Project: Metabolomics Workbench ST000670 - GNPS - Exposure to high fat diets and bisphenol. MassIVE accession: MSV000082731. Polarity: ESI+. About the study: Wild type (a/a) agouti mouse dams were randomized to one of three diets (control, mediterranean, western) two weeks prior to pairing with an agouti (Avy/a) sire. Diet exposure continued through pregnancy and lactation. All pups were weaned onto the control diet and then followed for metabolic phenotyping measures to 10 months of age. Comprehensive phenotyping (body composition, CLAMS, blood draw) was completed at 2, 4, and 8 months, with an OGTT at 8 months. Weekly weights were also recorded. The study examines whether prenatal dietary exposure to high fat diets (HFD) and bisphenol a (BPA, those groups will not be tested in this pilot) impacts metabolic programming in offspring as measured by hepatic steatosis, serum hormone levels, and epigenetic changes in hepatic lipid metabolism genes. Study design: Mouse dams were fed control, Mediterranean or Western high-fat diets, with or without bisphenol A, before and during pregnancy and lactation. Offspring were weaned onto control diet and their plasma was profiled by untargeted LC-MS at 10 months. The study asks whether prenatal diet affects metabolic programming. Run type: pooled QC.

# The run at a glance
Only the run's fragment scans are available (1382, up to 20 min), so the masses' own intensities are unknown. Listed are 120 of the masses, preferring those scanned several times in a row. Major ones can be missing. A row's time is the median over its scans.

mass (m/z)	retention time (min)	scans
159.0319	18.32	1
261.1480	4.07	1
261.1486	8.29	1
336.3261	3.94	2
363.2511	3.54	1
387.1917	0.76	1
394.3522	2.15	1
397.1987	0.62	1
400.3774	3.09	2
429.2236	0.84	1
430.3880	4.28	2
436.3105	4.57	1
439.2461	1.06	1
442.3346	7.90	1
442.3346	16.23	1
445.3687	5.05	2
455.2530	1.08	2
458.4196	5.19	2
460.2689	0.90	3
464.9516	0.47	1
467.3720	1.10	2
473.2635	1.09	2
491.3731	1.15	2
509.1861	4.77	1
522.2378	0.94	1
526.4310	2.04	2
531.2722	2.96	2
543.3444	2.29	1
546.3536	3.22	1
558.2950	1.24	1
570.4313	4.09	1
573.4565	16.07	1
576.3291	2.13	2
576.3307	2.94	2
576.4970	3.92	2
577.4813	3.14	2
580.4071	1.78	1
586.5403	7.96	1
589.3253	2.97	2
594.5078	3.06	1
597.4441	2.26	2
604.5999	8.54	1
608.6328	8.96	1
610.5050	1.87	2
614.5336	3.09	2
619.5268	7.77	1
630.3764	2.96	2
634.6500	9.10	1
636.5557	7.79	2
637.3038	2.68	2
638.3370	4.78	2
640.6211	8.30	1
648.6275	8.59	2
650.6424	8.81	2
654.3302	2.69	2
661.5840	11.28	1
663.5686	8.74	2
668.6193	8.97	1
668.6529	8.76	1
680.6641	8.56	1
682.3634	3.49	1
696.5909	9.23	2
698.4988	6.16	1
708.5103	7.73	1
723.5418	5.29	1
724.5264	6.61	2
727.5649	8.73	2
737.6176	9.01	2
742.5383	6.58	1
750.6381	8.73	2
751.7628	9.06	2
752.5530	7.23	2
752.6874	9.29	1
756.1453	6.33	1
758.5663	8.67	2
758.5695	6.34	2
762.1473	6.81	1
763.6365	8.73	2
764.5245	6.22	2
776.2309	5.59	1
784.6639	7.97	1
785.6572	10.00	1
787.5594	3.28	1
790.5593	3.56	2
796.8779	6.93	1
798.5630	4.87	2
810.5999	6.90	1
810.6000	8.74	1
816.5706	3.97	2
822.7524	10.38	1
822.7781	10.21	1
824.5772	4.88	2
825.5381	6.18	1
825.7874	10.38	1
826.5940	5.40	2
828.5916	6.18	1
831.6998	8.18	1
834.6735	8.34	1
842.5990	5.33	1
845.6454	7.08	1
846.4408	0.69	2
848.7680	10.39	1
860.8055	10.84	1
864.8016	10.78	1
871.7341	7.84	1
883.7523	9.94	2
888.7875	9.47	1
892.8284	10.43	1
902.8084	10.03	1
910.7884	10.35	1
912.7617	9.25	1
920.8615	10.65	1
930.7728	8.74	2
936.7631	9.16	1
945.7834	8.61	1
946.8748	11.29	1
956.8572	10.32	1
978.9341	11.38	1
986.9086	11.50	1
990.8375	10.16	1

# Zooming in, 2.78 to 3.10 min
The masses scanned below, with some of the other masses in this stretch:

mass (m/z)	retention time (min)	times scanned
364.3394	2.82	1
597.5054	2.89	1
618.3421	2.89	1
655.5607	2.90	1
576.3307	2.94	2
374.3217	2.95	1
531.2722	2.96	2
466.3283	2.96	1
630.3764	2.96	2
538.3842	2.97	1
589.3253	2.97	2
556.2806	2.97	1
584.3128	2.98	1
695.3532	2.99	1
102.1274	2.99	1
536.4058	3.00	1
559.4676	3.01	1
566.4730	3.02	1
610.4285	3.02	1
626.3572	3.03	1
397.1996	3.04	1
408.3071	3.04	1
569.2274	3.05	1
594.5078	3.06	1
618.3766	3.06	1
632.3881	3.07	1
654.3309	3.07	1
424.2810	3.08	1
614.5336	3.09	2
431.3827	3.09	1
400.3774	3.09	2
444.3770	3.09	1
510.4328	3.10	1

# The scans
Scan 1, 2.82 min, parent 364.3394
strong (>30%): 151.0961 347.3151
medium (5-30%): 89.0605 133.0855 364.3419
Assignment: [M+NH4]+ of C20H42O4; probably 2-[2-(2-tetradecoxyethoxy)ethoxy]ethanol, CCCCCCCCCCCCCCOCCOCCOCCO or a near isomer.
Annotated peaks: 151.0961 C6H15O4+; 347.3151 C20H43O4+ (loss of NH3); 364.3419 precursor

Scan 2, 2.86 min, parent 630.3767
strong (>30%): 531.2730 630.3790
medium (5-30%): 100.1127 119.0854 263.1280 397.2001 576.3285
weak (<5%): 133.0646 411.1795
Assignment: Tentative formulas, best first: C32H57NO9P+, score 0.42; C39H52NO6+, score 0.36. Fragments with one fitting formula: 119.0854 C9H11+, 100.1127 C6H14N+.

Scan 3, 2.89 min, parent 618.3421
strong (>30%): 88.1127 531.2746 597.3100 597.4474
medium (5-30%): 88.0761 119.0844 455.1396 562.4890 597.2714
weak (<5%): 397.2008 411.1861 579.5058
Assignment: Fragments with one fitting formula: 88.1127 C5H14N+, 88.0761 C4H10NO+.

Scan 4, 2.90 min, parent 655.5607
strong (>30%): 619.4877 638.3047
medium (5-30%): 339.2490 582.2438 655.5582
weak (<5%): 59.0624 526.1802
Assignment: The ion is C38H75N2O6+. Another ion of the same compound would help confirm this. Much of the strong signal is not assigned to this ion.

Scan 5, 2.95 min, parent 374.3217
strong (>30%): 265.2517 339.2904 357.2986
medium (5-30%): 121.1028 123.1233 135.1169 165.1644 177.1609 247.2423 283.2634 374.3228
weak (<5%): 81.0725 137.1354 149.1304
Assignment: Fragments with one fitting formula: 165.1644 C12H21+, 135.1169 C10H15+.

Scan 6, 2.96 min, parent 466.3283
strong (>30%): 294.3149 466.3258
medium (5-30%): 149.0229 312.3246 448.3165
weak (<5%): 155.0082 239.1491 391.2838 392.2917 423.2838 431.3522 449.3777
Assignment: The ion is C23H49NO6P+.
Annotated peaks: 149.0229 C8H5O3+; 294.3149 C20H40N+; 312.3246 C20H42NO+; 392.2917 C20H43NO4P+ (loss of C3H6O2); 448.3165 C23H47NO5P+ (loss of H2O); 466.3258 precursor

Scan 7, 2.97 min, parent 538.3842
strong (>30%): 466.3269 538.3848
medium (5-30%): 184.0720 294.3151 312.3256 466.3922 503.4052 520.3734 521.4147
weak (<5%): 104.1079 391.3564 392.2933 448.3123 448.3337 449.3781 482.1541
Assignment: [M+H]+ of LPC 19:0, C27H56NO7P (rule-based lipid annotation). Branching and the place of the chain on the backbone are not determined.
Annotated peaks: 104.1079 C5H14NO+; 294.3151 C20H40N+; 312.3256 C20H42NO+; 391.3564 C26H47O2+; 392.2933 C20H43NO4P+; 448.3123 C27H45O3P+•; 466.3269 C23H49NO6P+ (loss of C4H8O); 520.3734 C27H55NO6P+ (loss of H2O); 538.3848 precursor

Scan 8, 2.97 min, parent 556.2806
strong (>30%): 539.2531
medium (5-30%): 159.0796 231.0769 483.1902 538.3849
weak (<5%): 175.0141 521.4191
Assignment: Tentative formulas, best first: C30H39FN3O6+, score 0.15; C33H38N3O5+, score 0.11. Losses from the precursor: NH3 to 539.2531.

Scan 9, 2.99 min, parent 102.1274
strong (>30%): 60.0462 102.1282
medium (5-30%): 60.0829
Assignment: Best ion formula, uncertain: C6H16N+.

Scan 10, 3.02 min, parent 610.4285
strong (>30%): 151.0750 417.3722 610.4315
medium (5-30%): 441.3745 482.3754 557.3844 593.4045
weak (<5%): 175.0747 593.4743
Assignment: Ion C34H60NO8+, likely [M+NH4]+ of C34H56O8; structure open. Class: Prenol lipids.
Annotated peaks: 151.0750 C9H11O2+; 175.0747 C11H11O2+; 417.3722 C28H49O2+; 441.3745 C30H49O2+; 482.3754 C32H50O3+•; 557.3844 C34H53O6+ (loss of 2 H2O + NH3); 593.4045 C34H57O8+ (loss of NH3); 610.4315 precursor
Structure candidates for C34H56O8 [M+NH4]+, most likely first: Cc1c(OC2OC(C(=O)O)C(O)C(O)C2O)cc2c(c1C)OC(C)(CCCC(C)CCCC(C)CCCC(C)C)CC2 (in silico), p=0.19; none of these, p=0.81

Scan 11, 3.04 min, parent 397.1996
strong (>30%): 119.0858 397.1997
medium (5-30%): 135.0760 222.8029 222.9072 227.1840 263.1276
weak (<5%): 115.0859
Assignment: Ion C24H29O5+, likely [M+H]+ of C24H28O5; structure open. This scan alone may not settle the call.
Annotated peaks: 119.0858 C9H11+; 263.1276 C15H19O4+; 397.1997 precursor
Structure candidates for C24H30O6 [M+H-H2O]+, most likely first: Dimethyldibenzylidene sorbitol, Cc1ccc(C2OC3COC(c4ccc(C)c(C)c4)OC3C(C(O)CO)O2)cc1C, p=0.17; Cc1ccc(C)c(C2OC3COC(c4cc(C)ccc4C)OC3C(C(O)CO)O2)c1, p=0.04; none of these, p=0.79

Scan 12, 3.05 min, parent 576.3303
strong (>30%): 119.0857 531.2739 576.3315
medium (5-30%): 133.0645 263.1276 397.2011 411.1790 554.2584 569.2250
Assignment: Tentative formulas, best first: C35H46NO6+, score 0.42. Losses from the precursor: C2H7N to 531.2739. Fragments with one fitting formula: 119.0857 C9H11+.

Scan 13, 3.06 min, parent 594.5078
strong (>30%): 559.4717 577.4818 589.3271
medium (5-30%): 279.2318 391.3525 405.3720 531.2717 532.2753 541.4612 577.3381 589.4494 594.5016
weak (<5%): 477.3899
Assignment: Best ion formula, uncertain: C36H68NO5+.
Annotated peaks: 279.2318 C18H31O2+; 405.3720 C27H49O2+; 541.4612 C36H61O3+ (loss of 2 H2O + NH3); 559.4717 C36H63O4+ (loss of H2O + NH3); 577.4818 C36H65O5+ (loss of NH3)

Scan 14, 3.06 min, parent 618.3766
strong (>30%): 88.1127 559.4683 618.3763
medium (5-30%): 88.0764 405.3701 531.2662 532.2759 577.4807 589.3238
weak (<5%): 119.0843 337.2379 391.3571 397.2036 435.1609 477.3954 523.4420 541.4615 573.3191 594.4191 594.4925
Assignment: Fragments with one fitting formula: 88.1127 C5H14N+, 88.0764 C4H10NO+.

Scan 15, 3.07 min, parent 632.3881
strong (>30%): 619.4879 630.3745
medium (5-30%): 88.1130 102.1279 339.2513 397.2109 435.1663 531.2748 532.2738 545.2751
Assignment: Fragments with one fitting formula: 102.1279 C6H16N+, 88.1130 C5H14N+.

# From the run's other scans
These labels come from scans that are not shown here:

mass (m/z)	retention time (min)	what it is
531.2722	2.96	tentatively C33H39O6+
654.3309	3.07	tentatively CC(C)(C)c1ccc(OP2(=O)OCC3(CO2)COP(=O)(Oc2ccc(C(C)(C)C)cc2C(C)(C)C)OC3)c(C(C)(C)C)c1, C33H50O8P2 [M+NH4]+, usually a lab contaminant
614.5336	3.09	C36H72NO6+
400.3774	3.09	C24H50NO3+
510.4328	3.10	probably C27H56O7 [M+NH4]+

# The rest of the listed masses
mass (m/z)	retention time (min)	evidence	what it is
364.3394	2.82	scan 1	likely 2-[2-(2-tetradecoxyethoxy)ethoxy]ethanol or an isomer, C20H42O4 [M+NH4]+, usually a lab contaminant
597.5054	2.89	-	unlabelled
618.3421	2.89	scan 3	unlabelled
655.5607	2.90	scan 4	probably C38H75N2O6+ (the spectrum may be mixed)
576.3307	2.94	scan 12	unlabelled
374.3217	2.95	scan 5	unlabelled
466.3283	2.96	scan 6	C23H49NO6P+
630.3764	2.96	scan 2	unlabelled
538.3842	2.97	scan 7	LPC 19:0, C27H56NO7P [M+H]+
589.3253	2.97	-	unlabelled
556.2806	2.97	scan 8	unlabelled
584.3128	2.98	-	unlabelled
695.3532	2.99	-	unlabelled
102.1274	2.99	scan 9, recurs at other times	tentatively C6H16N+ (perhaps background, or a peak's tail)
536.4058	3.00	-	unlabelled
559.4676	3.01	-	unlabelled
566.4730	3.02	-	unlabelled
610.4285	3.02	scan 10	probably C34H56O8 [M+NH4]+
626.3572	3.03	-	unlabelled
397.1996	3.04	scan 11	probably C24H28O5 [M+H]+
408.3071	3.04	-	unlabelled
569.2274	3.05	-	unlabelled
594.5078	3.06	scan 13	tentatively C36H68NO5+
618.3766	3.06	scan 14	unlabelled
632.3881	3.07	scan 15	unlabelled
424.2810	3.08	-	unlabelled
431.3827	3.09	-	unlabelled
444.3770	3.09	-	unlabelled